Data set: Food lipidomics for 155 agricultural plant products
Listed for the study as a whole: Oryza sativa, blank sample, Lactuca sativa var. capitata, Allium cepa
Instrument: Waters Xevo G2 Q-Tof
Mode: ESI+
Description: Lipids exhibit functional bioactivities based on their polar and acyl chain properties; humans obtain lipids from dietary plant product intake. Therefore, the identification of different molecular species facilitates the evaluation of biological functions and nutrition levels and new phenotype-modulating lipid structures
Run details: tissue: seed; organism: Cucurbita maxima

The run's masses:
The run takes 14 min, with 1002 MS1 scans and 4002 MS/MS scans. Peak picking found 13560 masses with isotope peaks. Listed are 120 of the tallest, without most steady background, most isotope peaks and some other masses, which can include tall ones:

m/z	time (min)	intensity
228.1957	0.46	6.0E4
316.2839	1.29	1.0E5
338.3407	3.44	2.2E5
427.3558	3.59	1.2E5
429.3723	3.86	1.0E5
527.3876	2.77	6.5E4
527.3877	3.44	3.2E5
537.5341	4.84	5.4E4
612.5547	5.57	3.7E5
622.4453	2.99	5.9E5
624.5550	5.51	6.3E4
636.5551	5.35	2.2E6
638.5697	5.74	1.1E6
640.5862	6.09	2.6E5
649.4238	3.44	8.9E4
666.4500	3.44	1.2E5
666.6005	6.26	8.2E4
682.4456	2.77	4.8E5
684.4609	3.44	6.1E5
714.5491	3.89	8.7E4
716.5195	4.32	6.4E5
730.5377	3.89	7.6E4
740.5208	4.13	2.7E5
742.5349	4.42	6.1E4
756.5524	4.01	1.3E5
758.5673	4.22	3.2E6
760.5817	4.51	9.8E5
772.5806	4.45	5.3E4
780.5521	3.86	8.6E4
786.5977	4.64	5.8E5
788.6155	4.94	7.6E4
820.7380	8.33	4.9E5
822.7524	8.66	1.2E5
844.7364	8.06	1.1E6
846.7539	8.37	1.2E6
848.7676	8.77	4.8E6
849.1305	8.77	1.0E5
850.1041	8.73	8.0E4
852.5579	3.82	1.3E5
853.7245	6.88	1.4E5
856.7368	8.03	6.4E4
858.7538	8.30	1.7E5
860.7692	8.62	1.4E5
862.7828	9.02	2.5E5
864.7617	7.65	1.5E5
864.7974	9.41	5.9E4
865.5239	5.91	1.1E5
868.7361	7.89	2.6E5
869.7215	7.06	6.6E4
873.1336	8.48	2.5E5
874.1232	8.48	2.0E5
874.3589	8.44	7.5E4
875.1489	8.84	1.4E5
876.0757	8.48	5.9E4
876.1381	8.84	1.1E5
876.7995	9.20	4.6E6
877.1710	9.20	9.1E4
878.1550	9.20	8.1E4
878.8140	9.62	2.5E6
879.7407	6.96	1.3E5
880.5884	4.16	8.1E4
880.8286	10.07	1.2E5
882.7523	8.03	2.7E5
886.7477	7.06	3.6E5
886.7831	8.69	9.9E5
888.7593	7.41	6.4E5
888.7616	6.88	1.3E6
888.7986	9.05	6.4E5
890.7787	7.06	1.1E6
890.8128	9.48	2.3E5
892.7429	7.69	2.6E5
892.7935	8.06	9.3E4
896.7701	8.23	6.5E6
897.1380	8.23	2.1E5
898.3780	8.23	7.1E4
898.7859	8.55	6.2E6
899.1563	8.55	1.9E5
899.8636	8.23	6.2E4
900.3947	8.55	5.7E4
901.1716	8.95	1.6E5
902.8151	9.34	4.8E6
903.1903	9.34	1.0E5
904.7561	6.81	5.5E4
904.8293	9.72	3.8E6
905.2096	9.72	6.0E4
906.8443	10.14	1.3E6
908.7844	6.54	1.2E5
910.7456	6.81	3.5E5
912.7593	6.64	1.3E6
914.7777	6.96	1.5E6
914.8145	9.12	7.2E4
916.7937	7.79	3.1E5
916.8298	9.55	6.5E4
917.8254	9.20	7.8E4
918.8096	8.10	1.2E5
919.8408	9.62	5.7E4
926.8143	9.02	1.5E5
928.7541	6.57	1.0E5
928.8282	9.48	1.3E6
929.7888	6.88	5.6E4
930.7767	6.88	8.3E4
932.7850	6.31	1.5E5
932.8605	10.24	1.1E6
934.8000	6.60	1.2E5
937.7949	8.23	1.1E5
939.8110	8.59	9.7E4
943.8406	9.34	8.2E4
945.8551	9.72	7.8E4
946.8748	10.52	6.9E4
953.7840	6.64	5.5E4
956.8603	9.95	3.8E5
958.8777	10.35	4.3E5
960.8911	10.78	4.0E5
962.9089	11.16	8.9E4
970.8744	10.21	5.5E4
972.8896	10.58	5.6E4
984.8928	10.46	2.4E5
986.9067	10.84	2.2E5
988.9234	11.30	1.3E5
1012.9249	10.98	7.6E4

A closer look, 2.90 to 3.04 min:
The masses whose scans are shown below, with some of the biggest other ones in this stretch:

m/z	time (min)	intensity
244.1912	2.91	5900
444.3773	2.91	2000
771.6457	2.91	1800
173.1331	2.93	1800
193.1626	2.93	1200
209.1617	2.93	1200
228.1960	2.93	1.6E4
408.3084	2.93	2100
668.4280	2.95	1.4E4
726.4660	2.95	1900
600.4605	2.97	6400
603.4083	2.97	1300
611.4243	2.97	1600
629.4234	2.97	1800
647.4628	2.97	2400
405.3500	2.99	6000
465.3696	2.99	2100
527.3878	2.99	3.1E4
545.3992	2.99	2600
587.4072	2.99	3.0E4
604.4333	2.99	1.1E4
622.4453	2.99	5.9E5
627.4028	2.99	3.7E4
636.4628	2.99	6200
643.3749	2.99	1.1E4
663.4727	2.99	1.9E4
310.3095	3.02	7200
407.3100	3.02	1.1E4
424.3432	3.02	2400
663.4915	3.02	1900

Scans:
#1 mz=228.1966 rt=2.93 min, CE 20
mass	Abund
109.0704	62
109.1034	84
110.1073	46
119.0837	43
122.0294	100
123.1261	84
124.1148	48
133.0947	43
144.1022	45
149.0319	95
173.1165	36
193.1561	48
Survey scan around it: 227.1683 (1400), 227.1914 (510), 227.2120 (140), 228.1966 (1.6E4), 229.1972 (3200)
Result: Best ion formula, uncertain: C13H26NO2+. A better scan would help confirm this. Some main peaks are unassigned, so the spectrum may be mixed.

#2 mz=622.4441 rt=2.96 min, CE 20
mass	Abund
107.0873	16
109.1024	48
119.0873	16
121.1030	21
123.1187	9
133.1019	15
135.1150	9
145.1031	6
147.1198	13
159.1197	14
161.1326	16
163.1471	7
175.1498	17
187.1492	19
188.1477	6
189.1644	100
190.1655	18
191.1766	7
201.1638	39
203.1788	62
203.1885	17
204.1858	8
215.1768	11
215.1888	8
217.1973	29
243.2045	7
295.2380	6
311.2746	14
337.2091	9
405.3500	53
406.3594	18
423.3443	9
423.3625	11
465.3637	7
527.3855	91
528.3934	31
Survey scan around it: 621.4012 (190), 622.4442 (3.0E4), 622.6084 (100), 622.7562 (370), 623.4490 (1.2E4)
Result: C39H60NO5+; most likely C39H56O5 as [M+NH4]+. No structure assigned. (p = 0.98).
Annotated peaks:
  109.1024: C8H13+
  133.1019: C10H13+
  161.1326: C12H17+
  163.1471: C12H19+
  187.1492: C14H19+
  189.1644: C14H21+
  201.1638: C15H21+
  203.1788: C15H23+
  311.2746: C23H35+
  405.3500: C30H45+
  406.3594: C30H46+•
  423.3443: C26H47O4+
  423.3625: C30H47O+
  527.3855: C37H51O2+
  528.3934: C37H52O2+•

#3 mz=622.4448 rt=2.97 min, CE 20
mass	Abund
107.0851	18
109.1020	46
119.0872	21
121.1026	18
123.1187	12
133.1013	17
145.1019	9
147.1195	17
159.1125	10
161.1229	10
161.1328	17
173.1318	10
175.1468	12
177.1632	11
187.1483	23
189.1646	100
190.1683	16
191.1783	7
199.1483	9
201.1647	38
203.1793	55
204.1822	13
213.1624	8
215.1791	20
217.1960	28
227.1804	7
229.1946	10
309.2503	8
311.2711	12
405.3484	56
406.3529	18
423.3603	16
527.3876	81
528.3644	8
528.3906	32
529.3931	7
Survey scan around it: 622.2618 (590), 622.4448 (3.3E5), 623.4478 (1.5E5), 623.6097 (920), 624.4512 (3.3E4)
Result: C39H60NO5+; most likely C39H56O5 as [M+NH4]+. No structure assigned. (p = 0.98).
Annotated peaks:
  107.0851: C8H11+
  109.1020: C8H13+
  133.1013: C10H13+
  145.1019: C11H13+
  161.1328: C12H17+
  173.1318: C13H17+
  177.1632: C13H21+
  187.1483: C14H19+
  189.1646: C14H21+
  191.1783: C14H23+
  199.1483: C15H19+
  201.1647: C15H21+
  203.1793: C15H23+
  213.1624: C16H21+
  215.1791: C16H23+
  217.1960: C16H25+
  227.1804: C17H23+
  229.1946: C17H25+
  311.2711: C23H35+
  423.3603: C30H47O+
  527.3876: C37H51O2+
  528.3644: C32H50NO5+

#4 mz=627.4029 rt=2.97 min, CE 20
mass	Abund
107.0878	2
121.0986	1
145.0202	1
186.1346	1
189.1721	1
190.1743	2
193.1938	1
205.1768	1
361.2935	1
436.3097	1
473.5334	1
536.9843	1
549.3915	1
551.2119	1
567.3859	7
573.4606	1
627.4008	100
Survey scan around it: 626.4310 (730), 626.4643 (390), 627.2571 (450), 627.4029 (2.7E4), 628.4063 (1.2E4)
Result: Elutes with scan 2, and the two masses fit one molecule, C39H56O5, as [M+NH4]+ there and [M+Na]+ here. That would make the ion C39H56NaO5+.
Annotated peaks:
  361.2935: C20H41O5+
  567.3859: C39H51O3+
  627.4008: precursor

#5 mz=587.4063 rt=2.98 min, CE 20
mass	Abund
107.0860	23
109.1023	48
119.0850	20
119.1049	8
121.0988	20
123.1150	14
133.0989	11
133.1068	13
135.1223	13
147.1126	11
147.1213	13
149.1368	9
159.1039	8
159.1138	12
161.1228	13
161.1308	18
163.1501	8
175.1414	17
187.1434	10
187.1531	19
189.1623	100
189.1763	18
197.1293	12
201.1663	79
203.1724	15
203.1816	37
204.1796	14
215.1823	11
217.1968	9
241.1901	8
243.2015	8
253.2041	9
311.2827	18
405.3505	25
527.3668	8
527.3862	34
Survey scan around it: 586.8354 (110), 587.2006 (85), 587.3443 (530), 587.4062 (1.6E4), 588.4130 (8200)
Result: Losses from the precursor: C2H4O2 to 527.3862. Small ions: 109.1023 C8H13+, 107.0860 C8H11+.

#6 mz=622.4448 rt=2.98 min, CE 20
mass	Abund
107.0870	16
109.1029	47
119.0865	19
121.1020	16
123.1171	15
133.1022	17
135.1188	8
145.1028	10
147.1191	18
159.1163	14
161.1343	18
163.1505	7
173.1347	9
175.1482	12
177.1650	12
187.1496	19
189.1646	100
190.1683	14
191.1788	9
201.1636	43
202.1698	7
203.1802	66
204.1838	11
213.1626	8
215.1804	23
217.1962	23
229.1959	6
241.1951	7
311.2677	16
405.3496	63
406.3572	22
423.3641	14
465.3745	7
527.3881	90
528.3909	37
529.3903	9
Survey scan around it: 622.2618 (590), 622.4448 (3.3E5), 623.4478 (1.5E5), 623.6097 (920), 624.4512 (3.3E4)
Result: C39H60NO5+; most likely C39H56O5 as [M+NH4]+. No structure assigned. (p = 0.98).
Annotated peaks:
  119.0865: C9H11+
  121.1020: C9H13+
  123.1171: C9H15+
  133.1022: C10H13+
  159.1163: C12H15+
  175.1482: C13H19+
  177.1650: C13H21+
  187.1496: C14H19+
  189.1646: C14H21+
  191.1788: C14H23+
  201.1636: C15H21+
  203.1802: C15H23+
  213.1626: C16H21+
  215.1804: C16H23+
  217.1962: C16H25+
  229.1959: C17H25+
  241.1951: C18H25+
  405.3496: C30H45+
  406.3572: C30H46+•
  423.3641: C30H47O+
  465.3745: C32H49O2+
  527.3881: C37H51O2+

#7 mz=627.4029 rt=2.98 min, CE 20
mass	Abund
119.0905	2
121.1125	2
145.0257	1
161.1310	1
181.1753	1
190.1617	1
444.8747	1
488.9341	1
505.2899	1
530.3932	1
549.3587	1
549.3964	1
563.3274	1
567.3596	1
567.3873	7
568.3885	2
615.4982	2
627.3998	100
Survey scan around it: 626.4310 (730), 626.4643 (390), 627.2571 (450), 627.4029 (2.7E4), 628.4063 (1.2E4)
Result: Elutes with scan 2, and together they fit one molecule, C39H56O5, as [M+NH4]+ there and [M+Na]+ here. So this ion is probably C39H56NaO5+.
Annotated peaks:
  145.0257: C7H6NaO2+
  505.2899: C30H42NaO5+
  530.3932: C33H54O5+•
  549.3964: C36H53O4+
  567.3873: C39H51O3+
  627.3998: precursor

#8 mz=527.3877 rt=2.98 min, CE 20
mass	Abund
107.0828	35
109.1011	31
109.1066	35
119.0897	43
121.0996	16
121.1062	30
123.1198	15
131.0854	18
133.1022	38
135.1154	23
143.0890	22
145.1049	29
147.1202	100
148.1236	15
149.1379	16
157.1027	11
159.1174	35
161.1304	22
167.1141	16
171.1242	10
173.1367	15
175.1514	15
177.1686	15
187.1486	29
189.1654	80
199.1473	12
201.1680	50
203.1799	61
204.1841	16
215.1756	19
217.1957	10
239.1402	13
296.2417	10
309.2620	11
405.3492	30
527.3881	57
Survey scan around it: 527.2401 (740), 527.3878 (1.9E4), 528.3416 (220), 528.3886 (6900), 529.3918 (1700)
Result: Comes out with scan 2, which has this ion among its fragments, so it may be a piece formed before the scan. Going by this scan only: Small ions: 159.1174 C12H15+, 133.1022 C10H13+, 131.0854 C10H11+, 109.1011 C8H13+.

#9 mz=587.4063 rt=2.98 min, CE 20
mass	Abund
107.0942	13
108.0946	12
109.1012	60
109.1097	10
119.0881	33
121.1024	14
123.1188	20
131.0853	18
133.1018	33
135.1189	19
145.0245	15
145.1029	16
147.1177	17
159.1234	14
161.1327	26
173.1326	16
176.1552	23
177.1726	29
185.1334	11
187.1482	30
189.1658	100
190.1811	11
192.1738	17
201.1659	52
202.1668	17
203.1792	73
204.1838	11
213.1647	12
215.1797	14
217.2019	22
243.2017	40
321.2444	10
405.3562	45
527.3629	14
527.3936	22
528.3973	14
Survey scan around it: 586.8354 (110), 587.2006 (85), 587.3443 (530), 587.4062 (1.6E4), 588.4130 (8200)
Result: Small ions: 173.1326 C13H17+, 161.1327 C12H17+, 159.1234 C6H15N4O+, 147.1177 C11H15+, 133.1018 C10H13+, 131.0853 C10H11+, 121.1024 C9H13+, 109.1012 C8H13+.

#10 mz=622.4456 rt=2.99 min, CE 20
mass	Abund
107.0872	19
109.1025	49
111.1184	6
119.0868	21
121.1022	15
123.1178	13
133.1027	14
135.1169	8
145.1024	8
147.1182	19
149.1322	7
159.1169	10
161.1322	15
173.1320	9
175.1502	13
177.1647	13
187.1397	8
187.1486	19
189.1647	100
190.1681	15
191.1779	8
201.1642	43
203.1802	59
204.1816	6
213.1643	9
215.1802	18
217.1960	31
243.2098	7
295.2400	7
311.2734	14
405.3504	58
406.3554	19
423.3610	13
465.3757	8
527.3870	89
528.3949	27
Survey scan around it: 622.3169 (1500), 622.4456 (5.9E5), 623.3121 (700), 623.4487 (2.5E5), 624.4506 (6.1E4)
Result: C39H60NO5+; most likely C39H56O5 as [M+NH4]+. No structure assigned. (p = 0.98).
Annotated peaks:
  119.0868: C9H11+
  121.1022: C9H13+
  123.1178: C9H15+
  135.1169: C10H15+
  145.1024: C11H13+
  149.1322: C11H17+
  159.1169: C12H15+
  161.1322: C12H17+
  173.1320: C13H17+
  177.1647: C13H21+
  187.1486: C14H19+
  189.1647: C14H21+
  201.1642: C15H21+
  203.1802: C15H23+
  213.1643: C16H21+
  215.1802: C16H23+
  217.1960: C16H25+
  243.2098: C18H27+
  295.2400: C22H31+
  311.2734: C23H35+
  405.3504: C30H45+
  423.3610: C30H47O+
  465.3757: C32H49O2+
  527.3870: C37H51O2+
  528.3949: C37H52O2+•

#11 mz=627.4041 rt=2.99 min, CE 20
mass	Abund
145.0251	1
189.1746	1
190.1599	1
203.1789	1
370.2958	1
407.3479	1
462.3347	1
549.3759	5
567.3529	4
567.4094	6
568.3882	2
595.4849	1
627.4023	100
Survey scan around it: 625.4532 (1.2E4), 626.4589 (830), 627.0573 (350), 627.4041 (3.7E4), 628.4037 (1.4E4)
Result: Comes out with scan 2, and the two masses fit one molecule, C39H56O5, as [M+NH4]+ there and [M+Na]+ here. The ion is then C39H56NaO5+.

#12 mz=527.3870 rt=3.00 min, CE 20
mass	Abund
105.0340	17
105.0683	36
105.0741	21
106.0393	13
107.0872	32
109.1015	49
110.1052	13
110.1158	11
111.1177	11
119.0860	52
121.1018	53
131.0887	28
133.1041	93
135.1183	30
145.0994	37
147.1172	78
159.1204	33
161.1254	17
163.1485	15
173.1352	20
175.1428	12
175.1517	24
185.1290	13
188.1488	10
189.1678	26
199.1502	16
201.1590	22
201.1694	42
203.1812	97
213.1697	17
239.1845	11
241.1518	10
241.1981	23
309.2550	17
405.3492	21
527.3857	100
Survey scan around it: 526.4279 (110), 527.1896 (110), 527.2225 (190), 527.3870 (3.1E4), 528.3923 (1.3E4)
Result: Appears at about the same time as scan 2, which has this ion among its fragments, so it may be a piece formed before the scan. Going by this scan only: Small ions: 163.1485 C12H19+, 147.1172 C11H15+, 121.1018 C9H13+, 119.0860 C9H11+, 111.1177 C8H15+, 109.1015 C8H13+.

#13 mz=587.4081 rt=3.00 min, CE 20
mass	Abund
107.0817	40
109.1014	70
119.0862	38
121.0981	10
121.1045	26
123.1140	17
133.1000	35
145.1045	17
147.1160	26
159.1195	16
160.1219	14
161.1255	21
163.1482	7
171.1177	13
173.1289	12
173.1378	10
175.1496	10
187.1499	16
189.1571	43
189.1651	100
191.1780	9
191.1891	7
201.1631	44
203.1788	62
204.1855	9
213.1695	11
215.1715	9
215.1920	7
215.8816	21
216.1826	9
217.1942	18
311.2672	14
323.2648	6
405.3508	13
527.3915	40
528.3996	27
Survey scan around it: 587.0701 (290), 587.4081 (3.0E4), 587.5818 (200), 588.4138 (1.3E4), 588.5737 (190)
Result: Losses from the precursor: C2H4O2 to 527.3915. Small ions: 171.1177 C13H15+, 163.1482 C12H19+, 119.0862 C9H11+, 109.1014 C8H13+.

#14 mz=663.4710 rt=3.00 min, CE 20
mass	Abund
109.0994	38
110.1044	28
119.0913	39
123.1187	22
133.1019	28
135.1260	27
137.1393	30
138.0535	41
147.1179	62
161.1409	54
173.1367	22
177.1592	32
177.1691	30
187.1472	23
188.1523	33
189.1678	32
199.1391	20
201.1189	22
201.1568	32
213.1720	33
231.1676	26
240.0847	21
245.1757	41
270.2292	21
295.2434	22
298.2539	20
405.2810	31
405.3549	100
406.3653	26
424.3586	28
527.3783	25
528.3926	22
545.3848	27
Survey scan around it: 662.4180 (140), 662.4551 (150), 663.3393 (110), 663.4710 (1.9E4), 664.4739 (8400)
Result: The ion is C41H63N2O5+. This ion alone may not settle the call. (p = 0.97).
Annotated peaks:
  133.1019: C10H13+
  147.1179: C11H15+
  177.1592: C8H21N2O2+
  187.1472: C14H19+
  245.1757: C13H25O4+
  295.2434: C22H31+
  298.2539: C21H32N+
  405.2810: C28H37O2+
  405.3549: C23H49O5+
  406.3653: C26H48NO2+
  424.3586: C29H46NO+
  527.3783: C36H49NO2+•
  545.3848: C36H51NO3+•

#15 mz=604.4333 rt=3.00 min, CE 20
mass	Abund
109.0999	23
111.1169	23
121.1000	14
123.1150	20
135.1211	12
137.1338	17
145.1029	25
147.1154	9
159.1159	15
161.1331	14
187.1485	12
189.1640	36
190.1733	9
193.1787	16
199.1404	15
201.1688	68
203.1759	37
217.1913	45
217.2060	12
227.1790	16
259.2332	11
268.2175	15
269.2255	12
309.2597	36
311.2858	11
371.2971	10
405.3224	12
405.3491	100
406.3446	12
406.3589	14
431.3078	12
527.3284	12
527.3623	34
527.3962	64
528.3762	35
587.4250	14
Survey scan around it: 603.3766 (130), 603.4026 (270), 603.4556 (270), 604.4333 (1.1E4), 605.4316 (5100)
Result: The ion is C39H58NO4+. This ion alone may not settle the call.

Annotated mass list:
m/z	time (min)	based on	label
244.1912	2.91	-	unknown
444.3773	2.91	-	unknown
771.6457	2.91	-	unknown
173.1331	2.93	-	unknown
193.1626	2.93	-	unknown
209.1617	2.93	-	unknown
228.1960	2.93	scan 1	tentatively C13H26NO2+ (the spectrum may be mixed)
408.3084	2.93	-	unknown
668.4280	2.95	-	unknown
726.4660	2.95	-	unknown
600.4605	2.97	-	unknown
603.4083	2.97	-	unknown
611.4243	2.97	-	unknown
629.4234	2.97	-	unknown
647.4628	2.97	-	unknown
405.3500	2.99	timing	probably an in-source fragment of the molecule that gives 622.4453 (C39H56O5)
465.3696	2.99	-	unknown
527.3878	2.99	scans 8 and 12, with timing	probably an in-source fragment of the molecule that gives 622.4453 (C39H56O5)
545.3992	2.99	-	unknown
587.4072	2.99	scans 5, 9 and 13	unknown
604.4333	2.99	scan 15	probably C39H58NO4+
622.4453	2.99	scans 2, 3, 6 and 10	probably C39H56O5 [M+NH4]+
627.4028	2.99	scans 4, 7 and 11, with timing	probably [M+Na]+ of the molecule that gives 622.4453 (C39H56O5)
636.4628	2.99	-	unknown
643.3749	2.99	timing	probably [M+K]+ of the molecule that gives 622.4453 (C39H56O5)
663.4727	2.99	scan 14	probably C41H63N2O5+
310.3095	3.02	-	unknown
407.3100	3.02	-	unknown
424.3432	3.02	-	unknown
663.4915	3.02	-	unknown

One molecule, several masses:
- At 2.99 min, 5 masses probably come from one molecule, C39H56O5: 622.4453 [M+NH4]+, 627.4028 [M+Na]+, 643.3749 [M+K]+, 405.3500 fragment and 527.3878 fragment.